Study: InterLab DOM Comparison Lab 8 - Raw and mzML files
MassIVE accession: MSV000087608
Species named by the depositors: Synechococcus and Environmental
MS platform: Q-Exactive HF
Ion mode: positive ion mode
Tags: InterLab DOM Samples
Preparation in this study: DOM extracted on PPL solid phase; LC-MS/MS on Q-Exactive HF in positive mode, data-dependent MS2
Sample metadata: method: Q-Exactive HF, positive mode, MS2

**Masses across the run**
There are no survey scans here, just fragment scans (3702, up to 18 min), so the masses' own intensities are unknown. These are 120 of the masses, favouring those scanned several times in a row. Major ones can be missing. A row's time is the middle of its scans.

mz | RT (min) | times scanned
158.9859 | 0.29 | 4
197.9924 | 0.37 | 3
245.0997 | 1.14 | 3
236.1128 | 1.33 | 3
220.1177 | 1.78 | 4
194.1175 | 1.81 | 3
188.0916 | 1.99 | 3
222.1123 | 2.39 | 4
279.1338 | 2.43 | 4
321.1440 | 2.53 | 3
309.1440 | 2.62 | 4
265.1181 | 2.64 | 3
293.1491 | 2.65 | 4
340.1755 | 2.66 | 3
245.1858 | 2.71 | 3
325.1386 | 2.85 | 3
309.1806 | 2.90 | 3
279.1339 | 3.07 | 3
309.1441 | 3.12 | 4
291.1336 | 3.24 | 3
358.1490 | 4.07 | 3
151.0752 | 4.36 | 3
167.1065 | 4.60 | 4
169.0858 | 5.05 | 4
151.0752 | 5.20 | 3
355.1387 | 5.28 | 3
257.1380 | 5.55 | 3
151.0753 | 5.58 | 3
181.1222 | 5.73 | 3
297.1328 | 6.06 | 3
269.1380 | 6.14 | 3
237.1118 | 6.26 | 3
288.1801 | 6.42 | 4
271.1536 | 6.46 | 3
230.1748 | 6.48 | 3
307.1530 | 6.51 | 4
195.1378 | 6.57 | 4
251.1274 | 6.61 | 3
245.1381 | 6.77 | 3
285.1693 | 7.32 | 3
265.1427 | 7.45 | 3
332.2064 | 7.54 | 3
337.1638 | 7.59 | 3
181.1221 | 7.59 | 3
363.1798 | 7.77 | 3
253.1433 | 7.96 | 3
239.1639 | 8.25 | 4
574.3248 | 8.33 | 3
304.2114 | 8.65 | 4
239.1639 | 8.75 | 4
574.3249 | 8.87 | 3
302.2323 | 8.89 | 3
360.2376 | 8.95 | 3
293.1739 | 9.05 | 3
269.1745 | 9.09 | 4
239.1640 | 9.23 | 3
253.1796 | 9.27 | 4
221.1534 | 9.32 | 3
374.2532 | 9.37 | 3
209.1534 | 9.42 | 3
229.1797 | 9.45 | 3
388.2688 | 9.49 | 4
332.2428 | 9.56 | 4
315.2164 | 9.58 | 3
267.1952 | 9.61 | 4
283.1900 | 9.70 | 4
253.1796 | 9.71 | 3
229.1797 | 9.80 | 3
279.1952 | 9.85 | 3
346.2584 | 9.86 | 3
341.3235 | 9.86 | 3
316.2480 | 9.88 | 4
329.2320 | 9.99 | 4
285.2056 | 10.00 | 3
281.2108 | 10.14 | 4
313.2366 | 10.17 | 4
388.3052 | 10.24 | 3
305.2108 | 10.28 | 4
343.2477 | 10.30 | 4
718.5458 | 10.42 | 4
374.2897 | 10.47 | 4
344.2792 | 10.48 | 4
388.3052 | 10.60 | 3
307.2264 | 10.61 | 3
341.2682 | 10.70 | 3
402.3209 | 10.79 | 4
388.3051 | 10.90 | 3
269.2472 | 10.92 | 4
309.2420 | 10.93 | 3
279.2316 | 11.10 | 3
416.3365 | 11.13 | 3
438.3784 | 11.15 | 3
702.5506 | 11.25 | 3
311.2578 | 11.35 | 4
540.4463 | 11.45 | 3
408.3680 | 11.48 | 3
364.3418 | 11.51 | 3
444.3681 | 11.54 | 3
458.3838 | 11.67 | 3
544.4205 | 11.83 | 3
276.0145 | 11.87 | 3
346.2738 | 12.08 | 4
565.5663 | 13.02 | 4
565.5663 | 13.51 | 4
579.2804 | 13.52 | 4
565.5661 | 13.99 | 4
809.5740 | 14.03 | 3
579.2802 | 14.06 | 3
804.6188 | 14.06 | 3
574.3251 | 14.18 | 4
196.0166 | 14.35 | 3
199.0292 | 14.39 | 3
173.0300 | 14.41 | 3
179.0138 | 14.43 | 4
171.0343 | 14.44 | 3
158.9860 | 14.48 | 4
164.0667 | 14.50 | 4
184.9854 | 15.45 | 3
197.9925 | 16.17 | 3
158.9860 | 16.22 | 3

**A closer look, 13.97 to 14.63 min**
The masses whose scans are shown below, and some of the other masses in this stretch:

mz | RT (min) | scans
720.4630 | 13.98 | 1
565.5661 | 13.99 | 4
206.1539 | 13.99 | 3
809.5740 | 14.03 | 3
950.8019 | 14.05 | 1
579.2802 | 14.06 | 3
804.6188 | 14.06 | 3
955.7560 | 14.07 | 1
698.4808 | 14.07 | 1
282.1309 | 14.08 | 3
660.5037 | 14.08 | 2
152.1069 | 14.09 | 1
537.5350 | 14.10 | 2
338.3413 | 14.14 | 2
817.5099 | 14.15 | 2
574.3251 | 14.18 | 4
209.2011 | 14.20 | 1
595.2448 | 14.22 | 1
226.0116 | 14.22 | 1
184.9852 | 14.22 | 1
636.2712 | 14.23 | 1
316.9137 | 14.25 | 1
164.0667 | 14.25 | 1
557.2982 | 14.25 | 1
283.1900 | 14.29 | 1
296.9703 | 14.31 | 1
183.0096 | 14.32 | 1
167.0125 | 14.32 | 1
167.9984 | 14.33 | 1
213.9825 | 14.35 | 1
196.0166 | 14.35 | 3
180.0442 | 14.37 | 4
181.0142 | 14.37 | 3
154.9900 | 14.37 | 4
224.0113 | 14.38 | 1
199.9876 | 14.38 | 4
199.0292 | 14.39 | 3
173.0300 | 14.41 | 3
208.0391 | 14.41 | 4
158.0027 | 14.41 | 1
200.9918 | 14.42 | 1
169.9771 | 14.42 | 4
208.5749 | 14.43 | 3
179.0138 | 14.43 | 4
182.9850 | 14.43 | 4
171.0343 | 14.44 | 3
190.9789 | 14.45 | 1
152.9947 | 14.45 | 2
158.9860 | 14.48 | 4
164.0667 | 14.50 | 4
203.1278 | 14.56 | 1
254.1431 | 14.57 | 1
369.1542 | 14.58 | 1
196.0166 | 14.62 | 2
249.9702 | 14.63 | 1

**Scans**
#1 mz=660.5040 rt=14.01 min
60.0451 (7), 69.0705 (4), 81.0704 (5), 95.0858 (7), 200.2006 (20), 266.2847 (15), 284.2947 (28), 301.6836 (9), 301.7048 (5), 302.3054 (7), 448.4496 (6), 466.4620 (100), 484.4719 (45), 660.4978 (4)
Ion C36H70NO9+, likely [M+H]+ of C36H69NO9; structure open.
Annotated peaks: 60.0451 C2H6NO+ | 69.0705 C5H9+ | 81.0704 C6H9+ | 95.0858 C7H11+ | 200.2006 C12H26NO+ | 266.2847 C18H36N+ | 284.2947 C18H38NO+ | 302.3054 C18H40NO2+ | 466.4620 C30H60NO2+ loss of C6H10O7 | 484.4719 C30H62NO3+ loss of C6H8O6 | 660.4978 precursor
Possible structures for C36H69NO9 [M+H]+ (probability): 20% CCCCCCCCCCCCCCCC(O)C(COC1OC(C(=O)O)C(O)C(O)C1O)NC(=O)CCCCCCCCCCC (in silico) | 80% something else

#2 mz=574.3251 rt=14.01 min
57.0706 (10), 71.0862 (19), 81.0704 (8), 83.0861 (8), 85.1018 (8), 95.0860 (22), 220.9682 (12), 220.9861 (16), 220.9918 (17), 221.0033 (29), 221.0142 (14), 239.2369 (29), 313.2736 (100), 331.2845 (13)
Tentatively the lipid SQMG 16:0 (C25H48O11S, [M+NH4]+).
Annotated peaks: 57.0706 C4H9+ | 71.0862 C5H11+ | 81.0704 C6H9+ | 83.0861 C6H11+ | 85.1018 C6H13+ | 95.0860 C7H11+ | 239.2369 C16H31O+ | 313.2736 C19H37O3+ | 331.2845 C19H39O4+

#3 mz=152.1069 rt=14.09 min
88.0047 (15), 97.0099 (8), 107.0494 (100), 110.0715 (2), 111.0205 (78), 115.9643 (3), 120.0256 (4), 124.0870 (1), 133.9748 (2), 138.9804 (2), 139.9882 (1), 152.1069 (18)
Ion formula probably C9H14NO+.
Annotated peaks: 107.0494 C7H7O+ loss of C2H7N | 152.1069 precursor

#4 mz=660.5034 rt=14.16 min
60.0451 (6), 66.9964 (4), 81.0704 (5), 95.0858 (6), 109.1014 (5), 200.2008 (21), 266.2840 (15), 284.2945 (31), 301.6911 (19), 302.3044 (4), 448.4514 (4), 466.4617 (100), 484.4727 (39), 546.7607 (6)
Ion C36H70NO9+, likely [M+H]+ of C36H69NO9; structure open. Likely class: Sphingolipids.
Annotated peaks: 60.0451 C2H6NO+ | 81.0704 C6H9+ | 95.0858 C7H11+ | 109.1014 C8H13+ | 200.2008 C12H26NO+ | 266.2840 C18H36N+ | 284.2945 C18H38NO+ | 466.4617 C30H60NO2+ loss of C6H10O7 | 484.4727 C30H62NO3+ loss of C6H8O6
Possible structures for C36H69NO9 [M+H]+ (probability): 20% CCCCCCCCCCCCCCCC(O)C(COC1OC(C(=O)O)C(O)C(O)C1O)NC(=O)CCCCCCCCCCC (in silico) | 80% something else

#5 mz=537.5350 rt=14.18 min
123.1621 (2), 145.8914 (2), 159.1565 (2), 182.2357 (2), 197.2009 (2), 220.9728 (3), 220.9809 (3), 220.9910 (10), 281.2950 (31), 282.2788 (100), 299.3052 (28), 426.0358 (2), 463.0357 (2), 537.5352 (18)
Likely N-[2-(hexadecanoylamino)ethyl]hexadecanamide, CCCCCCCCCCCCCCCC(=O)NCCNC(=O)CCCCCCCCCCCCCCC or a close isomer (C34H68N2O2, [M+H]+). Likely class: Fatty Acyls.
Annotated peaks: 281.2950 C18H37N2+ | 282.2788 C18H36NO+ | 537.5352 precursor

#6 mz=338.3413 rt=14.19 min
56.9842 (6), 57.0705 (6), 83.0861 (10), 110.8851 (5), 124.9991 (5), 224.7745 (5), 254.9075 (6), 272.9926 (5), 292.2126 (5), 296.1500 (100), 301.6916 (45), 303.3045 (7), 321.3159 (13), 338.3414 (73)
Ion formula probably C22H44NO+.

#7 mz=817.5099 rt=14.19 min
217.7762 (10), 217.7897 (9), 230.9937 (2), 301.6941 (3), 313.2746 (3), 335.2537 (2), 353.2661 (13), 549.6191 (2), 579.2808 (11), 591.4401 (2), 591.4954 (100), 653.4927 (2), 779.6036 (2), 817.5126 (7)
Tentatively the lipid SQDG 32:0 (C41H78O12S, [M+Na]+).
Annotated peaks: 353.2661 C19H38NaO4+ | 579.2808 C25H48NaO11S+ | 817.5126 precursor

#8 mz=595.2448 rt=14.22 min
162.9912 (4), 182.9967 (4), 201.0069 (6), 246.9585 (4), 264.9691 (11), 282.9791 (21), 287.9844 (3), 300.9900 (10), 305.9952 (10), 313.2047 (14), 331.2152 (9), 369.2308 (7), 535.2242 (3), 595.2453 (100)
Mass differences fit C2H4O2 to 535.2242.

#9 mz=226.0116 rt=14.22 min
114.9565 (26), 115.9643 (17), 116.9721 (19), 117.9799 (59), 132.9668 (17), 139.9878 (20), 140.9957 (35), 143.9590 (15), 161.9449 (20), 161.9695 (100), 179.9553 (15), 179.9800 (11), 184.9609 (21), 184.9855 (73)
Likely inorganic or metal-containing ion.

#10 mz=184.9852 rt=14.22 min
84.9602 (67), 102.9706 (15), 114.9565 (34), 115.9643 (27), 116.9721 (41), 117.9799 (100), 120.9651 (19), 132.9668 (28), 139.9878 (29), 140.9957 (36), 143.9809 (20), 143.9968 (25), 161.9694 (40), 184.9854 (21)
Likely inorganic or metal-containing ion.

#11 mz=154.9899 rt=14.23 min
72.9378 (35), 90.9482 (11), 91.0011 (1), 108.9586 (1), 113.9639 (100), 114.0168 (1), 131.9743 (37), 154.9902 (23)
Likely inorganic or metal-containing ion.

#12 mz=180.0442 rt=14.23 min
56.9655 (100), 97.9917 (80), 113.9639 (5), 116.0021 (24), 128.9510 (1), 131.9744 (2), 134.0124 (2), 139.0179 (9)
Reads as calcium adduct ion (CaC6H10N3O+).

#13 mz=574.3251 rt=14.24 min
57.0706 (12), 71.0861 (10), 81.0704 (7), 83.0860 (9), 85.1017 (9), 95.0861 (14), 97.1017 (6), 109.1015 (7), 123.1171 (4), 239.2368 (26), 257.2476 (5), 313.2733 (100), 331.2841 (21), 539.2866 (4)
Tentatively the lipid SQMG 16:0 (C25H48O11S, [M+NH4]+).
Annotated peaks: 57.0706 C4H9+ | 71.0861 C5H11+ | 81.0704 C6H9+ | 83.0860 C6H11+ | 85.1017 C6H13+ | 95.0861 C7H11+ | 97.1017 C7H13+ | 109.1015 C8H13+ | 239.2368 C16H31O+ | 257.2476 C16H33O2+ | 313.2733 C19H37O3+ | 331.2841 C19H39O4+

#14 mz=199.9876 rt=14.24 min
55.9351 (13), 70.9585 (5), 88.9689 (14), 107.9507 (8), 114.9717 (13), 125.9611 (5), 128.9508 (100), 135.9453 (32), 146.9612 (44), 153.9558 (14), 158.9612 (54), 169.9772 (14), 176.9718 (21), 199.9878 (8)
Likely inorganic or metal-containing ion.

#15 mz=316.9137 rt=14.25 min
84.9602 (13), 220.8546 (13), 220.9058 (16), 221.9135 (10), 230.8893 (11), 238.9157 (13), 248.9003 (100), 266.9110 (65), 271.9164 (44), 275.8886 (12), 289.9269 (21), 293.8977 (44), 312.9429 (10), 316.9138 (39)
Likely inorganic or metal-containing ion.

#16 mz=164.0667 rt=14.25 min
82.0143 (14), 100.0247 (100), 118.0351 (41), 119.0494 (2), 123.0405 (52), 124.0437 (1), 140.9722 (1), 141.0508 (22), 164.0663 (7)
Reads as magnesium adduct ion (MgC6H10N3O+).

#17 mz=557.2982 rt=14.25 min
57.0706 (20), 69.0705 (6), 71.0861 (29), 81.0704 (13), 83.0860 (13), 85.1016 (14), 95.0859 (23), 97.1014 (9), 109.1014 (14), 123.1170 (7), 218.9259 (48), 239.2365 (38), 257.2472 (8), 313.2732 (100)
Ion formula C25H49O11S+; adduct and structure open.
Annotated peaks: 57.0706 C4H9+ | 69.0705 C5H9+ | 71.0861 C5H11+ | 81.0704 C6H9+ | 83.0860 C6H11+ | 85.1016 C6H13+ | 95.0859 C7H11+ | 97.1014 C7H13+ | 109.1014 C8H13+ | 123.1170 C9H15+ | 239.2365 C16H31O+ | 257.2472 C16H33O2+

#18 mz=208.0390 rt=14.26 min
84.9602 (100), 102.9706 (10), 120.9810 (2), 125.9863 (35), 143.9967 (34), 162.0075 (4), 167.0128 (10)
Reads as calcium adduct ion (CaC7H10N3O2+).

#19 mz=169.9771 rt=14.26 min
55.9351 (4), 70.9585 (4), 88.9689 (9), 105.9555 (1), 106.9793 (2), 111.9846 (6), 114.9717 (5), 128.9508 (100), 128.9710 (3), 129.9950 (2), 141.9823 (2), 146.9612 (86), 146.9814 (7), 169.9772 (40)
Likely inorganic or metal-containing ion.

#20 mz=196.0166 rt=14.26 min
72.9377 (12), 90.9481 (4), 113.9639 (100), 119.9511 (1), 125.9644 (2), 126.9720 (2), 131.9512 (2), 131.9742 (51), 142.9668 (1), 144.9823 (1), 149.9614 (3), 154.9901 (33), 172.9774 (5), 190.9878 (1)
Likely inorganic or metal-containing ion.

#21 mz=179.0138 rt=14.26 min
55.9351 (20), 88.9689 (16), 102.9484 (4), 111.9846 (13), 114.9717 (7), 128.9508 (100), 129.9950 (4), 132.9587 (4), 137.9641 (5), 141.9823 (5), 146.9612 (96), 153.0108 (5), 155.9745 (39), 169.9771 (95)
Likely inorganic or metal-containing ion.

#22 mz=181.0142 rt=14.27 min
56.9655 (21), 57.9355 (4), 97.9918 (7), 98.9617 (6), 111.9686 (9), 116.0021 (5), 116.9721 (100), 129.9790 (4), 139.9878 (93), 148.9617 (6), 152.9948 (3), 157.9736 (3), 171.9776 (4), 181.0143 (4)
Likely inorganic or metal-containing ion.

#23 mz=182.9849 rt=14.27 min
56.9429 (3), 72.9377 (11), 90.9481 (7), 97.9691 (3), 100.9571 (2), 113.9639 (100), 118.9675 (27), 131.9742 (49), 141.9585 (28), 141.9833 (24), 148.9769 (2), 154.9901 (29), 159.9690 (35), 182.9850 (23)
Likely inorganic or metal-containing ion.

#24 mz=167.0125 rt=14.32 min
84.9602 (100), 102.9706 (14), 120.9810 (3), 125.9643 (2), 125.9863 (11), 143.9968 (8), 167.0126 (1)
Reads as calcium adduct ion (CaC5H7N2O2+).

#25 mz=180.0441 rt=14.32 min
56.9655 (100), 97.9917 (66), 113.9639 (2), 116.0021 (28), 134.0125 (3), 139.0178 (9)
Reads as calcium adduct ion (CaC6H10N3O+).

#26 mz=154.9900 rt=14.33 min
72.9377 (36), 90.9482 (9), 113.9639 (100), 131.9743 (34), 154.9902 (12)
Likely inorganic or metal-containing ion.

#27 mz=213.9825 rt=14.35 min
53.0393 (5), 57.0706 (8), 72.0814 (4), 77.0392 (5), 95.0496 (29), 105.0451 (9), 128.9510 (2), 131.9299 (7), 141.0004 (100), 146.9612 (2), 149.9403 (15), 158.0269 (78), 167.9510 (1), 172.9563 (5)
No annotation.

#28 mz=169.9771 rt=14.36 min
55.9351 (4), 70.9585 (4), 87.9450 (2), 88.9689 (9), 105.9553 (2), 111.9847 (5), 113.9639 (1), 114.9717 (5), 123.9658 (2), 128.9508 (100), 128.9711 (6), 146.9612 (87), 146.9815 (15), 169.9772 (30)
Likely inorganic or metal-containing ion.

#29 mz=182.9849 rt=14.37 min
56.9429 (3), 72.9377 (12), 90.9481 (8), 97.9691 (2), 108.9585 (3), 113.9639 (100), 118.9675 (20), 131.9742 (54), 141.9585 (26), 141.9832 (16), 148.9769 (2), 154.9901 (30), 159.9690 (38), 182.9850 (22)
Likely inorganic or metal-containing ion.

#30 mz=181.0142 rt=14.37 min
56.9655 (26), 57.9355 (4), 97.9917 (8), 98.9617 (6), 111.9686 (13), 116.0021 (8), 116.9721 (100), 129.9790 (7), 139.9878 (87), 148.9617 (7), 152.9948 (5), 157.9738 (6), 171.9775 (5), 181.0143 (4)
Likely inorganic or metal-containing ion.

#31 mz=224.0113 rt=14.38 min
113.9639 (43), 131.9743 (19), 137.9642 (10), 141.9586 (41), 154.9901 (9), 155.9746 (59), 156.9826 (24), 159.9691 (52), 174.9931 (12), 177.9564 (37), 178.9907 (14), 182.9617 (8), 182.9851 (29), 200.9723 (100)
Likely inorganic or metal-containing ion.

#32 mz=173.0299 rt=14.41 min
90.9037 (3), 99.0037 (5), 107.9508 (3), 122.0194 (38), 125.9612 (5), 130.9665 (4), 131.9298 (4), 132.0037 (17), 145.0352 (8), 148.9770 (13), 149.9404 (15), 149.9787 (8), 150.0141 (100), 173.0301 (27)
Likely inorganic or metal-containing ion. A better scan would help confirm this.

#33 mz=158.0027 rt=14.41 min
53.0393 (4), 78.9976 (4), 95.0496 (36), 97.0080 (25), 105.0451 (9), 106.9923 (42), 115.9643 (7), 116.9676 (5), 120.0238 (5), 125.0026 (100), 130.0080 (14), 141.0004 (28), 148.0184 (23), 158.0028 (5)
Mass differences fit CO to 130.0080.

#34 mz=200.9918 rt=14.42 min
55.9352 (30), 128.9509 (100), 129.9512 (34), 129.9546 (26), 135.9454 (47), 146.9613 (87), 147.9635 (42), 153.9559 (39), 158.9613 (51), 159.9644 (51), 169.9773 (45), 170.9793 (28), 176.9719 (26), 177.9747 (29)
Likely inorganic or metal-containing ion.

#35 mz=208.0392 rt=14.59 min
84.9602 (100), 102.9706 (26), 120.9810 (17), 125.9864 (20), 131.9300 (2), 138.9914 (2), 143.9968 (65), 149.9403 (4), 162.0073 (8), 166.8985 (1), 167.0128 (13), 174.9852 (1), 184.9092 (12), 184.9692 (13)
Reads as calcium adduct ion (CaC7H10N3O2+).

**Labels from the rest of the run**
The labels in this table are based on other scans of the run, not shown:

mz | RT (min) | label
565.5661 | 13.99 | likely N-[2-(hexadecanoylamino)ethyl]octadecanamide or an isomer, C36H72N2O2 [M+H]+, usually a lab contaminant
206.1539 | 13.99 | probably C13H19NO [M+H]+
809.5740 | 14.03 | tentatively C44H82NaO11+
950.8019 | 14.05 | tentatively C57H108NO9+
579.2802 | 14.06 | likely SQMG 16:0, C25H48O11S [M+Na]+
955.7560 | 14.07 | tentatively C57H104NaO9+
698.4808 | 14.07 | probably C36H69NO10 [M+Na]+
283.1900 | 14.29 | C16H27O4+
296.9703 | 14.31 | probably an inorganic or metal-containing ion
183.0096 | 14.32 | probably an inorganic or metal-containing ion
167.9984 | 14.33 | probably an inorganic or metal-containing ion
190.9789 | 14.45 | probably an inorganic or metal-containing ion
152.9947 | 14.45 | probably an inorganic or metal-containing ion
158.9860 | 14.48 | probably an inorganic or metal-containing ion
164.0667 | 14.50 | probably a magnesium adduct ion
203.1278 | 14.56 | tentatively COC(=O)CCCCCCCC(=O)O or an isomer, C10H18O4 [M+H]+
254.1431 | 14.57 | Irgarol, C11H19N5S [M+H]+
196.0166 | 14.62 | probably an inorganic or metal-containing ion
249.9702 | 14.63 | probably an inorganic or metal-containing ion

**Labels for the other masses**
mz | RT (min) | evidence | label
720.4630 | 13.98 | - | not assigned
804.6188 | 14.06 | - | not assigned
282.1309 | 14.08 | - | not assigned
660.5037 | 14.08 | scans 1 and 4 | probably C36H69NO9 [M+H]+
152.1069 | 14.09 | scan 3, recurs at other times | tentatively C9H14NO+ (perhaps background, or a peak's tail)
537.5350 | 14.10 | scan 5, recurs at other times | likely N-[2-(hexadecanoylamino)ethyl]hexadecanamide or an isomer, C34H68N2O2 [M+H]+, usually a lab contaminant (perhaps background, or a peak's tail)
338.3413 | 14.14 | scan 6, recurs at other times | tentatively C22H44NO+ (perhaps background, or a peak's tail)
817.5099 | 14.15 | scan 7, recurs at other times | tentatively SQDG 32:0, C41H78O12S [M+Na]+ (perhaps background, or a peak's tail)
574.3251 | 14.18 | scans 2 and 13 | tentatively SQMG 16:0, C25H48O11S [M+NH4]+
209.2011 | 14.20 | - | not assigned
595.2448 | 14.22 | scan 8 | not assigned
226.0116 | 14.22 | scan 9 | probably an inorganic or metal-containing ion
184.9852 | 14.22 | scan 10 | probably an inorganic or metal-containing ion
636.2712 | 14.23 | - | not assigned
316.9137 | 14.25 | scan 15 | probably an inorganic or metal-containing ion
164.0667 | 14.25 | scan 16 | probably a magnesium adduct ion
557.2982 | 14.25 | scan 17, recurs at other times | C25H49O11S+ (perhaps background, or a peak's tail)
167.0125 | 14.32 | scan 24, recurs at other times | probably a calcium adduct ion (perhaps background, or a peak's tail)
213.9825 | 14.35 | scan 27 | not assigned
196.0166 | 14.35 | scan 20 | probably an inorganic or metal-containing ion
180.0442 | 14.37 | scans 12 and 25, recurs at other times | probably a calcium adduct ion (perhaps background, or a peak's tail)
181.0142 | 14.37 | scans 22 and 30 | probably an inorganic or metal-containing ion
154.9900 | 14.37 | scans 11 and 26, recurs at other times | probably an inorganic or metal-containing ion (perhaps background, or a peak's tail)
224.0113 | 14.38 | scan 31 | probably an inorganic or metal-containing ion
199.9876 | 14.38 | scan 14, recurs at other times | probably an inorganic or metal-containing ion (perhaps background, or a peak's tail)
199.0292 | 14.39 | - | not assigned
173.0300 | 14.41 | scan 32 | probably an inorganic or metal-containing ion
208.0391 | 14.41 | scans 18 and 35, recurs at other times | probably a calcium adduct ion (perhaps background, or a peak's tail)
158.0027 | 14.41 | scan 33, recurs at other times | not assigned (perhaps background, or a peak's tail)
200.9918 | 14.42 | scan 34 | probably an inorganic or metal-containing ion
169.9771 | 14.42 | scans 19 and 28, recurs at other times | probably an inorganic or metal-containing ion (perhaps background, or a peak's tail)
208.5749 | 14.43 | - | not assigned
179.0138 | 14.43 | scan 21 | probably an inorganic or metal-containing ion
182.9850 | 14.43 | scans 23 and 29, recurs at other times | probably an inorganic or metal-containing ion (perhaps background, or a peak's tail)
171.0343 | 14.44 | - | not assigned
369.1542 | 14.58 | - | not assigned